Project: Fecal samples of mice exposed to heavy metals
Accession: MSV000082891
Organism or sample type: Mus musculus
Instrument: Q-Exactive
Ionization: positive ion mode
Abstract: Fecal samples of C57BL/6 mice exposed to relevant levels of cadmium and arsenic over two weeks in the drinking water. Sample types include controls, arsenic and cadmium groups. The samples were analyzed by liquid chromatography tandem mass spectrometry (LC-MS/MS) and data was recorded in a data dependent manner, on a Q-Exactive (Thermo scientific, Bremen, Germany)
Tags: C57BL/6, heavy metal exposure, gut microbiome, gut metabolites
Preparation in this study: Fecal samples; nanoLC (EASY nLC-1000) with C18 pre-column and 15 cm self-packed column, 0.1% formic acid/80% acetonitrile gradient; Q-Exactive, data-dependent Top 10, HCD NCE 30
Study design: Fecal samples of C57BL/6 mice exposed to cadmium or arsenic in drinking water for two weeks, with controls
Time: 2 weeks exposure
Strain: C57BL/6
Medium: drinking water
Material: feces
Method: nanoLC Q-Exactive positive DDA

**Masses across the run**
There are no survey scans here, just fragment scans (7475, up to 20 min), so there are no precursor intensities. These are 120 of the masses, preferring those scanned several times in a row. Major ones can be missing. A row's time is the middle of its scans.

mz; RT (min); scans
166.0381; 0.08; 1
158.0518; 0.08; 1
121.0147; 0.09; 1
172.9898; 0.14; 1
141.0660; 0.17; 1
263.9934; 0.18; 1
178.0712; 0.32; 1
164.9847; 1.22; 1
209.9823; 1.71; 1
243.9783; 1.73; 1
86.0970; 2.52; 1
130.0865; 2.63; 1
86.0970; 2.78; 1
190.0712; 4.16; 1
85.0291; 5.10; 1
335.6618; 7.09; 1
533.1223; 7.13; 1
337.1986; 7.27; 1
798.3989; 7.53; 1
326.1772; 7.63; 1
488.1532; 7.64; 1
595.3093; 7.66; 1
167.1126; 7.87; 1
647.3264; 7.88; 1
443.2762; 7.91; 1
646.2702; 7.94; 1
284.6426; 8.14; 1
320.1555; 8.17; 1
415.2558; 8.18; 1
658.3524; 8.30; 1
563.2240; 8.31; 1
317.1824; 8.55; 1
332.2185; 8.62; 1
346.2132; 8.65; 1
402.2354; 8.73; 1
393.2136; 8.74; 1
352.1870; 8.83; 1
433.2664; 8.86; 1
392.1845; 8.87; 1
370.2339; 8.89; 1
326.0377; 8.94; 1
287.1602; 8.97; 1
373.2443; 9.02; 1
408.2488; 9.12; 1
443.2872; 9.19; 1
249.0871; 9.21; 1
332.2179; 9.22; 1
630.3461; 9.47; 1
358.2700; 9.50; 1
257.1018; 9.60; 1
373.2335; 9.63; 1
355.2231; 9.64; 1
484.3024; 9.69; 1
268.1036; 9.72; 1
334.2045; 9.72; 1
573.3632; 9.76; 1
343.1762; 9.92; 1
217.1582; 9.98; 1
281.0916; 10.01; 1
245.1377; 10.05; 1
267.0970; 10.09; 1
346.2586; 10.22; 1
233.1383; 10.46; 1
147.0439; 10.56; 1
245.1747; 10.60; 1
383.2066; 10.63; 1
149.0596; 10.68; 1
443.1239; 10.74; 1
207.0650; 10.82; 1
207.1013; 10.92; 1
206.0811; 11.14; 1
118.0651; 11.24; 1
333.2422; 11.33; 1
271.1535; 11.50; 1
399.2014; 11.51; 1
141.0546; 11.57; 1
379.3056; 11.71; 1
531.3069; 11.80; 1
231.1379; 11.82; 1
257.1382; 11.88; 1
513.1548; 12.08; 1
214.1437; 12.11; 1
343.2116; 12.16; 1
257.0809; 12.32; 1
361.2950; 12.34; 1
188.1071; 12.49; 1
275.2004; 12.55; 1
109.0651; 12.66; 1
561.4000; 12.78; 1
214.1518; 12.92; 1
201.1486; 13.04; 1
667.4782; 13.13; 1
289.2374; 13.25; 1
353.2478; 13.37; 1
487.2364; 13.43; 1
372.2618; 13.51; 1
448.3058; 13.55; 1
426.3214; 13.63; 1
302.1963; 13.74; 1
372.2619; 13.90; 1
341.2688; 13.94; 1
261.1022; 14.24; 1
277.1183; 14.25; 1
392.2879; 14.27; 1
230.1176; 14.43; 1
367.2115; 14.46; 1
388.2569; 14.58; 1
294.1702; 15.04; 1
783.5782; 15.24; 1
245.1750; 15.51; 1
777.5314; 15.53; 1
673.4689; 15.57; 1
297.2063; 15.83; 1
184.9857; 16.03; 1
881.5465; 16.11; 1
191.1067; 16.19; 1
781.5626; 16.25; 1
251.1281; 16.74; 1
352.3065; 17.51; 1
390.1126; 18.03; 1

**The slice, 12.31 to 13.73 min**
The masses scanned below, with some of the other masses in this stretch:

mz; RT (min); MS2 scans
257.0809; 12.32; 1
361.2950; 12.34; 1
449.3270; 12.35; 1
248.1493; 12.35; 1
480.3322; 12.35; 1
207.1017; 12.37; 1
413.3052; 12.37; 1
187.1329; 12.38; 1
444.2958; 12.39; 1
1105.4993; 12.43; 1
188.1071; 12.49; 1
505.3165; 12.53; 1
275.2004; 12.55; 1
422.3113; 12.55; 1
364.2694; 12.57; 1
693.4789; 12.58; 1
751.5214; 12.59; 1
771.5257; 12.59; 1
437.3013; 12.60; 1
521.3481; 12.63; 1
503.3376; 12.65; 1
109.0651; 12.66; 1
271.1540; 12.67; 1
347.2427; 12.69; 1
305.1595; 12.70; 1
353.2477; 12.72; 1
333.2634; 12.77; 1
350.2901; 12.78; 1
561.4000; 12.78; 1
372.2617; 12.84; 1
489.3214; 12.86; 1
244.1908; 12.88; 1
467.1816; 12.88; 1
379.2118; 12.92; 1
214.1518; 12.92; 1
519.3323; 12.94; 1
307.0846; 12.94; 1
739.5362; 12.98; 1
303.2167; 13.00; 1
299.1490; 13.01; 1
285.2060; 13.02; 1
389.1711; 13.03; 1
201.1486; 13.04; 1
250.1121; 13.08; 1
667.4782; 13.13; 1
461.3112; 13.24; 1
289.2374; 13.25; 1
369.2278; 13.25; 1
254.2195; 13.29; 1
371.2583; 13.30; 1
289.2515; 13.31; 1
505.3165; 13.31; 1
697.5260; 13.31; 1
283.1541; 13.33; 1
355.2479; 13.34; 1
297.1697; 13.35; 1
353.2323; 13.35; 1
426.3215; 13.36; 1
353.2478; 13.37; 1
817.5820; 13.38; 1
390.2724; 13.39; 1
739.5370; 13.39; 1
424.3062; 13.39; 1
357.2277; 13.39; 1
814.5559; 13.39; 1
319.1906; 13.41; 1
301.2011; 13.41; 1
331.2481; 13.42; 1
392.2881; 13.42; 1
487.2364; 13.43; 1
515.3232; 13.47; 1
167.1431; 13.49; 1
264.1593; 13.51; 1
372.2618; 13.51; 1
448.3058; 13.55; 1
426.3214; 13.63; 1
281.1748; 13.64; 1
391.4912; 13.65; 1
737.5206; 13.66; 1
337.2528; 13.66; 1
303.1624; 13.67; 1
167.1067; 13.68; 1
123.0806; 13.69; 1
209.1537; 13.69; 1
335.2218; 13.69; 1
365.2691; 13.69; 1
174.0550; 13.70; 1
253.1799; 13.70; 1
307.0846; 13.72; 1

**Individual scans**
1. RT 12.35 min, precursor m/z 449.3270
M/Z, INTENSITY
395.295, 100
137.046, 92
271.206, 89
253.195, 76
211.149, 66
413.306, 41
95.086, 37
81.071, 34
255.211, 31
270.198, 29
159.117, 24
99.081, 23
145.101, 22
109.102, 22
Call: Ion formula C27H45O5+; adduct and structure open. Likely class: Steroids and steroid derivatives.
Chance of each structure:
  CC(CCCC(C)C1C(O)CC2C3C(O)CC4CC(O)CCC4(C)C3CC(O)C21C)C(=O)O as [M+H-H2O]+, p=15%
  7beta,12alpha-Dihydroxy-3-oxo-5beta-cholestan-26-oic acid, CC(CCCC(C)C1CCC2C3C(O)CC4CC(=O)CCC4(C)C3CC(O)C12C)C(=O)O as [M+H]+, p=7%
  other, p=78%
Peak formulas, by exact mass:
  413.306 = C27H41O3+
  395.295 = C27H39O2+
  271.206 = C19H27O+
  270.198 = C19H26O+•
  255.211 = C19H27+
  211.149 = C16H19+
  159.117 = C12H15+
  145.101 = C11H13+
  109.102 = C8H13+
  99.081 = C6H11O+
  95.086 = C7H11+
  81.071 = C6H9+

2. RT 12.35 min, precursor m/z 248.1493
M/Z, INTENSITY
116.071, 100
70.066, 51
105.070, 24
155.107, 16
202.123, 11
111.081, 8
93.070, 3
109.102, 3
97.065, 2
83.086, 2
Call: Ion formula C11H22NO5+; adduct and structure open. Likely class: Carboxylic acids and derivatives.
Peak formulas, by exact mass:
  155.107 = C9H15O2+
  116.071 = C5H10NO2+
  111.081 = C7H11O+
  105.070 = C8H9+
  70.066 = C4H8N+

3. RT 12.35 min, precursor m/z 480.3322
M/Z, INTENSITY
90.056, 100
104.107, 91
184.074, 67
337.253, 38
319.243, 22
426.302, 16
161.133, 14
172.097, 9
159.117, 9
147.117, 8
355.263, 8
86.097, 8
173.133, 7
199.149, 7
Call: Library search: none. No confident formula. Mass differences fit 3 H2O to 426.302. Small ions: 173.133 C13H17+, 161.133 C12H17+, 159.117 C12H15+, 147.117 C11H15+, 104.107 C5H14NO+, 90.056 C3H8NO2+, 86.097 C5H12N+. Commonly read as 104.107 (choline), though other structures fit.

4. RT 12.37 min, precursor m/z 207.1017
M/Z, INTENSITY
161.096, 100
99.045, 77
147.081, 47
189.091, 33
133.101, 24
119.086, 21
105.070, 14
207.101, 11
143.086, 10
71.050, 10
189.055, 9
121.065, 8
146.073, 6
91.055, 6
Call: Ion formula C12H15O3+; adduct and structure open.
Peak formulas, by exact mass:
  207.101 = C12H15O3+ (precursor)
  189.091 = C12H13O2+
  161.096 = C11H13O+
  147.081 = C10H11O+
  143.086 = C11H11+
  133.101 = C10H13+
  121.065 = C8H9O+
  119.086 = C9H11+
  105.070 = C8H9+
  99.045 = C5H7O2+
  91.055 = C7H7+
  71.050 = C4H7O+

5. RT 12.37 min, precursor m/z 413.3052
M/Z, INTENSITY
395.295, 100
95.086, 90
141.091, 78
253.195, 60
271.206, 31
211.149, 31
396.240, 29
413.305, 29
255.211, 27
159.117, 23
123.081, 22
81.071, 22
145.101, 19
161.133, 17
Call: Ion formula C27H41O3+; adduct and structure open. Likely class: Steroids and steroid derivatives. May be an in-source fragment.
Peak formulas, by exact mass:
  413.305 = C27H41O3+ (precursor)
  395.295 = C27H39O2+
  271.206 = C19H27O+
  255.211 = C19H27+
  253.195 = C19H25+
  211.149 = C16H19+
  161.133 = C12H17+
  159.117 = C12H15+
  145.101 = C11H13+
  141.091 = C8H13O2+
  123.081 = C8H11O+
  95.086 = C7H11+
  81.071 = C6H9+

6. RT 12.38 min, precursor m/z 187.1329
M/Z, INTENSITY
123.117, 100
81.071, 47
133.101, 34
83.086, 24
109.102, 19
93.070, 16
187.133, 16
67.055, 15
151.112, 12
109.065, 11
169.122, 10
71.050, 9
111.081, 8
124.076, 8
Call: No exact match. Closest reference: 3-hydroxy-8-undecenoic acid, CCC=CCCCCC(O)CC(=O)O ([M+H]+ 201.1485), shifted by -14.0157 (-CH2). That gives C10H18O3 ([M+H]+). The link is tentative.
Peak formulas, by exact mass:
  187.133 = C10H19O3+ (precursor)
  169.122 = C10H17O2+
  151.112 = C10H15O+
  133.101 = C10H13+
  123.117 = C9H15+
  109.102 = C8H13+
  109.065 = C7H9O+
  93.070 = C7H9+
  83.086 = C6H11+
  81.071 = C6H9+
  71.050 = C4H7O+
  67.055 = C5H7+

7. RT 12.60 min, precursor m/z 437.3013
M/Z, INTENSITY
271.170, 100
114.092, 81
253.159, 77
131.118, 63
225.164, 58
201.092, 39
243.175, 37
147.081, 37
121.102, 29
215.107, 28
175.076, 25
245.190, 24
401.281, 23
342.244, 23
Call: Ion C24H41N2O5+, likely [M+H]+ of C24H40N2O5; structure open.
Peak formulas, by exact mass:
  401.281 = C24H37N2O3+
  342.244 = C22H32NO2+
  245.190 = C17H25O+
  243.175 = C17H23O+
  225.164 = C17H21+
  215.107 = C14H15O2+
  201.092 = C13H13O2+
  175.076 = C11H11O2+
  147.081 = C10H11O+
  131.118 = C6H15N2O+
  121.102 = C9H13+
  114.092 = C6H12NO+

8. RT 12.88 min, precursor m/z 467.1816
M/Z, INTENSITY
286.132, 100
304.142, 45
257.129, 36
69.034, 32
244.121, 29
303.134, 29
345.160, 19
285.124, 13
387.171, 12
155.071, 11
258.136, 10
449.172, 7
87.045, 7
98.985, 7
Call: Ion C25H27N2O7+, likely [M+H]+ of C25H26N2O7; structure open.
Peak formulas, by exact mass:
  449.172 = C25H25N2O6+
  387.171 = C24H23N2O3+
  345.160 = C22H21N2O2+
  304.142 = C16H20N2O4+•
  303.134 = C16H19N2O4+
  286.132 = C16H18N2O3+•
  285.124 = C16H17N2O3+
  258.136 = C15H18N2O2+•
  257.129 = C15H17N2O2+
  244.121 = C14H16N2O2+•
  155.071 = C8H11O3+
  87.045 = C4H7O2+
  69.034 = C4H5O+

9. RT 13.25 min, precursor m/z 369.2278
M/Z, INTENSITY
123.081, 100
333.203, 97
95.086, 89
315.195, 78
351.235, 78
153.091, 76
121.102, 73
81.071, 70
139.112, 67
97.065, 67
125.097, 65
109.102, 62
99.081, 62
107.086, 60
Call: Ion C20H33O6+, likely [M+H]+ of C20H32O6; structure open.
Peak formulas, by exact mass:
  153.091 = C9H13O2+
  139.112 = C9H15O+
  125.097 = C8H13O+
  123.081 = C8H11O+
  121.102 = C9H13+
  109.102 = C8H13+
  107.086 = C8H11+
  99.081 = C6H11O+
  97.065 = C6H9O+
  95.086 = C7H11+
  81.071 = C6H9+

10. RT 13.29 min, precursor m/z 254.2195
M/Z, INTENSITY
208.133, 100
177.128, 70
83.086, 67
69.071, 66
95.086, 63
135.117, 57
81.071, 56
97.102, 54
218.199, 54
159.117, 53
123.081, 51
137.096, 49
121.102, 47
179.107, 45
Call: Ion formula probably C16H29O2+. What was isolated is the M+1 isotope of that ion.

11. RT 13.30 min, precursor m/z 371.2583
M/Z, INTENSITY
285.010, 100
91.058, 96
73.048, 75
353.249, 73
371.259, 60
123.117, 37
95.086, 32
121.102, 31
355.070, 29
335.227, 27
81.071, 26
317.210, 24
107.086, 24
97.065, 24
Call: Ion C24H35O3+, likely [M+H-2H2O]+ of C24H38O5; structure open. Likely class: Steroids and steroid derivatives.
Peak formulas, by exact mass:
  371.259 = C24H35O3+ (precursor)
  353.249 = C24H33O2+
  123.117 = C9H15+
  121.102 = C9H13+
  107.086 = C8H11+
  97.065 = C6H9O+
  95.086 = C7H11+
  81.071 = C6H9+

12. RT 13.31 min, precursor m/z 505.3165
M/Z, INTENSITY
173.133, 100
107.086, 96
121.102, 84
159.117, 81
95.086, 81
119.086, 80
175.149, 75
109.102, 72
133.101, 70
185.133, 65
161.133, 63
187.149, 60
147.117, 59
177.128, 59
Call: Ion C29H45O7+, likely [M+H]+ of C29H44O7; structure open.
Peak formulas, by exact mass:
  187.149 = C14H19+
  185.133 = C14H17+
  177.128 = C12H17O+
  175.149 = C13H19+
  173.133 = C13H17+
  161.133 = C12H17+
  159.117 = C12H15+
  147.117 = C11H15+
  133.101 = C10H13+
  121.102 = C9H13+
  119.086 = C9H11+
  109.102 = C8H13+
  107.086 = C8H11+
  95.086 = C7H11+

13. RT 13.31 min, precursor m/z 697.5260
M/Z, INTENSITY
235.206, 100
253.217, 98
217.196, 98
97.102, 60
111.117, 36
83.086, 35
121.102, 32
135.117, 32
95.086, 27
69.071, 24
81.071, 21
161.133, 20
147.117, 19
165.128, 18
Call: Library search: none. Ranked ion formulas (unconfirmed): C40H73O9+, score 0.85. Top candidate: [M+H]+ of C40H72O9. Assuming C40H73O9+: assigned product ions: 253.217 C16H29O2+, 235.206 C16H27O+, 217.196 C16H25+, 165.128 C11H17O+, 161.133 C12H17+, 147.117 C11H15+, 135.117 C10H15+, 121.102 C9H13+, 111.117 C8H15+, 97.102 C7H13+, 95.086 C7H11+, 83.086 C6H11+, 81.071 C6H9+, 69.071 C5H9+.

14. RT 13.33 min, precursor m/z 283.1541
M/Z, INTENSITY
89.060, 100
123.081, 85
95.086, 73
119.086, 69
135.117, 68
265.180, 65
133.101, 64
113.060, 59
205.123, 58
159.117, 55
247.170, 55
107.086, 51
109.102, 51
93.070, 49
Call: Ion C15H23O5+, likely [M+H]+ of C15H22O5; structure open.
Chance of each structure for C15H22O5 [M+H]+:
  artemisinin, CC1CCC2C(C)C(=O)OC3OC4(C)CCC1C32OO4, p=10%
  3,4-dimethyl-5-carboxyethyl-2-furanhexanoic acid, Cc1c(CCCCCC(=O)O)oc(CCC(=O)O)c1C, p=5%
  CC1CCC23OOC(C)(O2)C2OC3(C1)C(C)C(=O)C2C, p=3%
  other, p=82%
Peak formulas, by exact mass:
  205.123 = C13H17O2+
  159.117 = C12H15+
  135.117 = C10H15+
  133.101 = C10H13+
  123.081 = C8H11O+
  119.086 = C9H11+
  113.060 = C6H9O2+
  109.102 = C8H13+
  107.086 = C8H11+
  95.086 = C7H11+
  93.070 = C7H9+
  89.060 = C4H9O2+

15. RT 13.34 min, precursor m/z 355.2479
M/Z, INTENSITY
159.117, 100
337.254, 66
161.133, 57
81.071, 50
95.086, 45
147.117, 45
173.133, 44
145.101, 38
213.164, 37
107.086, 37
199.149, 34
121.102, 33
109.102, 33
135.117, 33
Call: Ion C20H35O5+, likely [M+H]+ of C20H34O5; structure open.
Peak formulas, by exact mass:
  173.133 = C13H17+
  161.133 = C12H17+
  159.117 = C12H15+
  147.117 = C11H15+
  145.101 = C11H13+
  135.117 = C10H15+
  121.102 = C9H13+
  109.102 = C8H13+
  107.086 = C8H11+
  95.086 = C7H11+
  81.071 = C6H9+

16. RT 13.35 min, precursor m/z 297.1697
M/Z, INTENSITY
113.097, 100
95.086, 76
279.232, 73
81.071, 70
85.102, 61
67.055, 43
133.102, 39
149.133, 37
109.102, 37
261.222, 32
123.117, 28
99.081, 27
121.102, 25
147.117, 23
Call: Ion formula C16H25O5+; adduct and structure open. A better scan would help confirm this.
Peak formulas, by exact mass:
  149.133 = C11H17+
  147.117 = C11H15+
  133.102 = C10H13+
  123.117 = C9H15+
  121.102 = C9H13+
  113.097 = C7H13O+
  109.102 = C8H13+
  99.081 = C6H11O+
  95.086 = C7H11+
  85.102 = C6H13+
  81.071 = C6H9+
  67.055 = C5H7+

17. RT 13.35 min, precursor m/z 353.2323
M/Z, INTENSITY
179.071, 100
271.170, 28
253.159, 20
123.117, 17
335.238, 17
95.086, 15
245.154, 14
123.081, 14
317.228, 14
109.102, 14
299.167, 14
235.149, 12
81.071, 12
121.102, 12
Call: Ion C20H33O5+, likely [M+H]+ of C20H32O5; structure open.
Peak formulas, by exact mass:
  271.170 = C18H23O2+
  253.159 = C18H21O+
  235.149 = C18H19+
  179.071 = C10H11O3+
  123.117 = C9H15+
  123.081 = C8H11O+
  121.102 = C9H13+
  109.102 = C8H13+
  95.086 = C7H11+
  81.071 = C6H9+

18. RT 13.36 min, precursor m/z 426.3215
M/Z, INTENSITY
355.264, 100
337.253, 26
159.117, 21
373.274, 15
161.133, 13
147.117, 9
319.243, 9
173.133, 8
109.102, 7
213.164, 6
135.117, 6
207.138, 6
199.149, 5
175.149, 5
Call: [M+NH4]+ of C24H40O5, probably Muricholic acid, CC(CCC(=O)O)C1CCC2C3C(O)C(O)C4CC(O)CCC4(C)C3CCC12C. Likely class: Steroids and steroid derivatives.
Chance of each structure for C24H40O5 [M+NH4]+:
  Muricholic acid, CC(CCC(=O)O)C1CCC2C3C(O)C(O)C4CC(O)CCC4(C)C3CCC12C, p=73%
  CC(CCC(=O)O)C1CCC2C3C(O)CC4CC(O)CCC4(C)C3C(O)CC12C, p=5%
  other, p=22%
Peak formulas, by exact mass:
  373.274 = C24H37O3+
  355.264 = C24H35O2+
  337.253 = C24H33O+
  213.164 = C16H21+
  207.138 = C13H19O2+
  199.149 = C15H19+
  175.149 = C13H19+
  173.133 = C13H17+
  161.133 = C12H17+
  159.117 = C12H15+
  147.117 = C11H15+
  135.117 = C10H15+
  109.102 = C8H13+

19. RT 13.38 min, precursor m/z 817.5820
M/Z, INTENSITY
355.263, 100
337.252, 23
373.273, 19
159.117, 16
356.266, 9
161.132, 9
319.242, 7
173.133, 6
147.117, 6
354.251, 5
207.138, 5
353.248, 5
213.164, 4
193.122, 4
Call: Appears at about the same time as scan 18, and together they fit one molecule, C24H40O5, as [M+NH4]+ there and [2M+H]+ here. The ion is then C48H81O10+.

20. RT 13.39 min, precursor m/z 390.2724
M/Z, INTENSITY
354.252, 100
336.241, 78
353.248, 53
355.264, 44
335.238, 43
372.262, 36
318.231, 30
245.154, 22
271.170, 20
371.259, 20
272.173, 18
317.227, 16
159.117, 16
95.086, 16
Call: Ion formula C24H37O4+; adduct and structure open. What was isolated is the M+1 isotope of that ion.

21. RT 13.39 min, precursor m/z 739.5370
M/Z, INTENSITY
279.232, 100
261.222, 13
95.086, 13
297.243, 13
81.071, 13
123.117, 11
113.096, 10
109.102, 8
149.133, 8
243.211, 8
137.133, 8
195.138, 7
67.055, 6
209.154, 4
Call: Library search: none. Ranked ion formulas (unconfirmed): C42H75O10+, score 0.57; C41H76N2O7P+, score 0.17. Top candidate: [M+H]+ of C42H74O10. Assuming C42H75O10+: assigned ions: 297.243 C18H33O3+, 279.232 C18H31O2+, 261.222 C18H29O+, 243.211 C18H27+, 209.154 C13H21O2+, 195.138 C12H19O2+, 149.133 C11H17+, 137.133 C10H17+, 123.117 C9H15+, 113.096 C7H13O+, 109.102 C8H13+, 95.086 C7H11+, 81.071 C6H9+, 67.055 C5H7+.

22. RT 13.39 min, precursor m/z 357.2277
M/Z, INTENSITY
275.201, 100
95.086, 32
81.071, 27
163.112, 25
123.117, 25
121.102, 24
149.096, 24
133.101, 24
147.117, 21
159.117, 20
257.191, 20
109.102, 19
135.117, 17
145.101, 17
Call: Ion C19H33O6+, likely [M+H]+ of C19H32O6; structure open.
Peak formulas, by exact mass:
  275.201 = C18H27O2+
  257.191 = C18H25O+
  163.112 = C11H15O+
  159.117 = C12H15+
  149.096 = C10H13O+
  147.117 = C11H15+
  145.101 = C11H13+
  135.117 = C10H15+
  133.101 = C10H13+
  123.117 = C9H15+
  121.102 = C9H13+
  109.102 = C8H13+
  95.086 = C7H11+
  81.071 = C6H9+

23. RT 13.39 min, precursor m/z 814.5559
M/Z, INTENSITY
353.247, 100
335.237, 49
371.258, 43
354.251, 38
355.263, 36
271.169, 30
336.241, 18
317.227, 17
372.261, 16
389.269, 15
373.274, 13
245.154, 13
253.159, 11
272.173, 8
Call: Ion formula C48H77O10+; adduct and structure open. What was isolated is the M+1 isotope of that ion.

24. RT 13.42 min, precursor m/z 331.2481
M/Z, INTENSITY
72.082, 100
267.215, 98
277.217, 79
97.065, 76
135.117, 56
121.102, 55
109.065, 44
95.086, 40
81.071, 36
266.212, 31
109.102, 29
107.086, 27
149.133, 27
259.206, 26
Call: Ion C18H35O5+, likely [M+H]+ of C18H34O5; structure open.
Peak formulas, by exact mass:
  277.217 = C18H29O2+
  259.206 = C18H27O+
  149.133 = C11H17+
  135.117 = C10H15+
  121.102 = C9H13+
  109.102 = C8H13+
  109.065 = C7H9O+
  107.086 = C8H11+
  97.065 = C6H9O+
  95.086 = C7H11+
  81.071 = C6H9+

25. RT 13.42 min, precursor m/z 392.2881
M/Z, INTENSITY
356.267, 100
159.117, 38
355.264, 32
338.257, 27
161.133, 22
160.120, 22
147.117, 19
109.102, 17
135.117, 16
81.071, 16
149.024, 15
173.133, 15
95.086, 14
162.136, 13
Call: Ion C24H39O4+, likely [M+H]+ of C24H38O4; structure open. Likely class: Steroids and steroid derivatives. What was isolated is the M+1 isotope of that ion.

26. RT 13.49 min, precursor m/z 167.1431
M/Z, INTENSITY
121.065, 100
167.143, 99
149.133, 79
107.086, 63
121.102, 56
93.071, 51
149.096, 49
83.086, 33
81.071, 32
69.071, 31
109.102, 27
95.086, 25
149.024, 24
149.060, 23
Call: Ion formula C11H19O+; adduct and structure open.
Peak formulas, by exact mass:
  167.143 = C11H19O+ (precursor)
  149.133 = C11H17+
  121.102 = C9H13+
  109.102 = C8H13+
  107.086 = C8H11+
  95.086 = C7H11+
  93.071 = C7H9+
  83.086 = C6H11+
  81.071 = C6H9+
  69.071 = C5H9+

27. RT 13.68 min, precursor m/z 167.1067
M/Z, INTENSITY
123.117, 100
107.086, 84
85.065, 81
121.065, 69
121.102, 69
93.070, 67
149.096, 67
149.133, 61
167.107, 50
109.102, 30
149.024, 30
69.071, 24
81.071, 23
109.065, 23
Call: Ion formula C10H15O2+; adduct and structure open.
Peak formulas, by exact mass:
  167.107 = C10H15O2+ (precursor)
  149.096 = C10H13O+
  123.117 = C9H15+
  121.102 = C9H13+
  121.065 = C8H9O+
  109.102 = C8H13+
  109.065 = C7H9O+
  107.086 = C8H11+
  93.070 = C7H9+
  85.065 = C5H9O+
  81.071 = C6H9+
  69.071 = C5H9+

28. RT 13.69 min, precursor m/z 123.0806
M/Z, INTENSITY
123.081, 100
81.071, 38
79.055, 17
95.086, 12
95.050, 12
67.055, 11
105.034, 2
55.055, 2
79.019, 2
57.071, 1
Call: Ion formula C8H11O+; adduct and structure open.
Peak formulas, by exact mass:
  123.081 = C8H11O+ (precursor)
  95.086 = C7H11+
  95.050 = C6H7O+
  81.071 = C6H9+
  79.055 = C6H7+
  79.019 = C5H3O+
  67.055 = C5H7+
  55.055 = C4H7+

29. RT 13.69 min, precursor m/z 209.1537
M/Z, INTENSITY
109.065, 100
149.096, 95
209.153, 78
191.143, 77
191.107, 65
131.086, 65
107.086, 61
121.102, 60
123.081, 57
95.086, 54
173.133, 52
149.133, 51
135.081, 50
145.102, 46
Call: Ion formula C13H21O2+; adduct and structure open.
Peak formulas, by exact mass:
  209.153 = C13H21O2+ (precursor)
  191.143 = C13H19O+
  173.133 = C13H17+
  149.133 = C11H17+
  149.096 = C10H13O+
  145.102 = C11H13+
  135.081 = C9H11O+
  131.086 = C10H11+
  123.081 = C8H11O+
  121.102 = C9H13+
  109.065 = C7H9O+
  107.086 = C8H11+
  95.086 = C7H11+

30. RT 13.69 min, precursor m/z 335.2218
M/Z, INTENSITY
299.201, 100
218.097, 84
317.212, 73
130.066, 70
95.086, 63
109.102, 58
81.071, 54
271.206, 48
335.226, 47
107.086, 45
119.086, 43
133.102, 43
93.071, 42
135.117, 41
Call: Ion formula C20H31O4+; adduct and structure open.
Chance of each structure for C20H30O4 [M+H]+:
  CC1(C(=O)O)CCCC2(C)C3CCC4CC3(CCC12)CC4C(=O)O, p=8%
  C=C1C(O)CCC2C1(C)CCC(C)C2(C)CCC1=CC(=O)OC1O, p=6%
  CC1(C)CCCC2(C)C1CCC13C(O)OC4OC(=O)C(CCC21)C43, p=4%
  other, p=82%
Peak formulas, by exact mass:
  335.226 = C20H31O4+ (precursor)
  317.212 = C20H29O3+
  299.201 = C20H27O2+
  271.206 = C19H27O+
  135.117 = C10H15+
  133.102 = C10H13+
  119.086 = C9H11+
  109.102 = C8H13+
  107.086 = C8H11+
  95.086 = C7H11+
  93.071 = C7H9+
  81.071 = C6H9+

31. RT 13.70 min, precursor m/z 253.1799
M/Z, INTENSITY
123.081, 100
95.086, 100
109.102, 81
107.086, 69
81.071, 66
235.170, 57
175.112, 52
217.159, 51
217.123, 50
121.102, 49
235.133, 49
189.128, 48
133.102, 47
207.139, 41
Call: Ion formula C15H25O3+; adduct and structure open.
Peak formulas, by exact mass:
  235.170 = C15H23O2+
  217.159 = C15H21O+
  207.139 = C13H19O2+
  189.128 = C13H17O+
  175.112 = C12H15O+
  133.102 = C10H13+
  123.081 = C8H11O+
  121.102 = C9H13+
  109.102 = C8H13+
  107.086 = C8H11+
  95.086 = C7H11+
  81.071 = C6H9+

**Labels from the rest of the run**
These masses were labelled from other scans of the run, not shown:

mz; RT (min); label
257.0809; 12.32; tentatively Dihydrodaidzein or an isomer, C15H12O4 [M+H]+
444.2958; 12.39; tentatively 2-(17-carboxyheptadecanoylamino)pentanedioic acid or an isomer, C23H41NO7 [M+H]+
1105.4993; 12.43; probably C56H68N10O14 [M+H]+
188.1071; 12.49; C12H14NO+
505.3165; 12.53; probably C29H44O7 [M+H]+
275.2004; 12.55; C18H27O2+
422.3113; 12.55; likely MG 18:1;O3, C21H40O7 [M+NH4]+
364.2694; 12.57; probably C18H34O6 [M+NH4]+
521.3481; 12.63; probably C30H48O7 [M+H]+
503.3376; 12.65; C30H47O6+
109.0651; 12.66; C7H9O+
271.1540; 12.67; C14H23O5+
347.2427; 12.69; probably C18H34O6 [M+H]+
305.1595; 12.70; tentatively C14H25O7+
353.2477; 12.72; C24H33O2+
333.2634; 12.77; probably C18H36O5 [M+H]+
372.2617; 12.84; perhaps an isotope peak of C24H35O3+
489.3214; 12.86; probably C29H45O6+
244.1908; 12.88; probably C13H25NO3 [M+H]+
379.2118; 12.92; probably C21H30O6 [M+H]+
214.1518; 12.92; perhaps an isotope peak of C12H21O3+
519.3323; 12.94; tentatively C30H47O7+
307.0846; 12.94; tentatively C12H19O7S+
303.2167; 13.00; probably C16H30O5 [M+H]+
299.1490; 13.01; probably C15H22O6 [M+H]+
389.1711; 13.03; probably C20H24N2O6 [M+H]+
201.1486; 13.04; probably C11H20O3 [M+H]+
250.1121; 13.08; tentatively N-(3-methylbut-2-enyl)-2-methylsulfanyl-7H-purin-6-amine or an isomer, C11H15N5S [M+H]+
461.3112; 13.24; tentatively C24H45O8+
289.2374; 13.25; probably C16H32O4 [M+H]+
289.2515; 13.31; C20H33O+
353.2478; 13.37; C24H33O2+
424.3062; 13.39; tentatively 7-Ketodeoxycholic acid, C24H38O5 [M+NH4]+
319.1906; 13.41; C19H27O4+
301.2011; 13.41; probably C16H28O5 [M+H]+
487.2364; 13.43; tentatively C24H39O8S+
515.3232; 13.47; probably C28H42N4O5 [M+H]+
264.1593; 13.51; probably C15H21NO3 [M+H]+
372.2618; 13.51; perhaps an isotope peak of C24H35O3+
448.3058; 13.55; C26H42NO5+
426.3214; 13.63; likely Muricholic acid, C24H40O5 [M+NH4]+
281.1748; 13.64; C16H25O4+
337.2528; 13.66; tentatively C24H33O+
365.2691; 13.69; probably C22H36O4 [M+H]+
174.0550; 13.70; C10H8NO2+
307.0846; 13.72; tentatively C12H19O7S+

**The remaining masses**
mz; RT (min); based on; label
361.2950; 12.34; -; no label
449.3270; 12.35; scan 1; C27H45O5+
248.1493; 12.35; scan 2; C11H22NO5+
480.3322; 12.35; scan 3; no label
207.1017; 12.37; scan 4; C12H15O3+
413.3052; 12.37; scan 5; C27H41O3+
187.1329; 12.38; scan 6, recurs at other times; probably C10H18O3 [M+H]+ (perhaps background, or a peak's tail)
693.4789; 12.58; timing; probably [2M+H]+ of the molecule that gives 364.2694 (C18H34O6)
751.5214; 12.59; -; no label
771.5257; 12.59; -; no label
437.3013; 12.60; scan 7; probably C24H40N2O5 [M+H]+
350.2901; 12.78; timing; probably [M+NH4]+ of the molecule that gives 333.2634 (C18H36O5)
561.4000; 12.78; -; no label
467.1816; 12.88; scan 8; probably C25H26N2O7 [M+H]+
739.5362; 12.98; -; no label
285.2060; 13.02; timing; probably [M+H-H2O]+ of the molecule that gives 303.2167 (C16H30O5)
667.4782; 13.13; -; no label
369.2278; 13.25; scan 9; probably C20H32O6 [M+H]+
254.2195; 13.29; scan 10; perhaps an isotope peak of C16H29O2+
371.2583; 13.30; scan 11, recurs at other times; probably C24H38O5 [M+H-2H2O]+ (perhaps background, or a peak's tail)
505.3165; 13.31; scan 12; probably C29H44O7 [M+H]+
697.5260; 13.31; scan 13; no label
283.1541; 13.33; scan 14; probably C15H22O5 [M+H]+
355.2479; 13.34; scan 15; probably C20H34O5 [M+H]+
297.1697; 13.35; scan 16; probably C16H25O5+
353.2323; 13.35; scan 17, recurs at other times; probably C20H32O5 [M+H]+ (perhaps background, or a peak's tail)
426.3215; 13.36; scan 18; likely Muricholic acid, C24H40O5 [M+NH4]+
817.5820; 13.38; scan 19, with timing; probably [2M+H]+ of the molecule that gives 426.3215 (likely Muricholic acid)
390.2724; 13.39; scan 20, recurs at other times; perhaps an isotope peak of C24H37O4+ (perhaps background, or a peak's tail)
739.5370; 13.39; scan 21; no label
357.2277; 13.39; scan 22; probably C19H32O6 [M+H]+
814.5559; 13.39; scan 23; perhaps an isotope peak of C48H77O10+
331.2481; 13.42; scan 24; probably C18H34O5 [M+H]+
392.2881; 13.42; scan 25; perhaps an isotope peak of C24H39O4+
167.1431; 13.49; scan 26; C11H19O+
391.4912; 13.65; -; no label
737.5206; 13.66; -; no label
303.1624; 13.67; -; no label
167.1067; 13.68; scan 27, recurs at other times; C10H15O2+ (perhaps background, or a peak's tail)
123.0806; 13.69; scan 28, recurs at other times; C8H11O+ (perhaps background, or a peak's tail)
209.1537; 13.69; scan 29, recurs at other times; C13H21O2+ (perhaps background, or a peak's tail)
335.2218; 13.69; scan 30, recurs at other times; C20H31O4+ (perhaps background, or a peak's tail)
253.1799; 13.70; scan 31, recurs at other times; C15H25O3+ (perhaps background, or a peak's tail)

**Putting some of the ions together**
- At 12.57 min, 2 masses probably come from one molecule, C18H34O6: 364.2694 [M+NH4]+ and 693.4789 [2M+H]+.
- At 12.77 min, 2 masses probably come from one molecule, C18H36O5: 333.2634 [M+H]+ and 350.2901 [M+NH4]+.
- At 13.00 min, 2 masses probably come from one molecule, C16H30O5: 303.2167 [M+H]+ and 285.2060 [M+H-H2O]+.
- At 13.36 min, 2 masses probably come from one molecule, likely Muricholic acid (C24H40O5): 426.3215 [M+NH4]+ and 817.5820 [2M+H]+.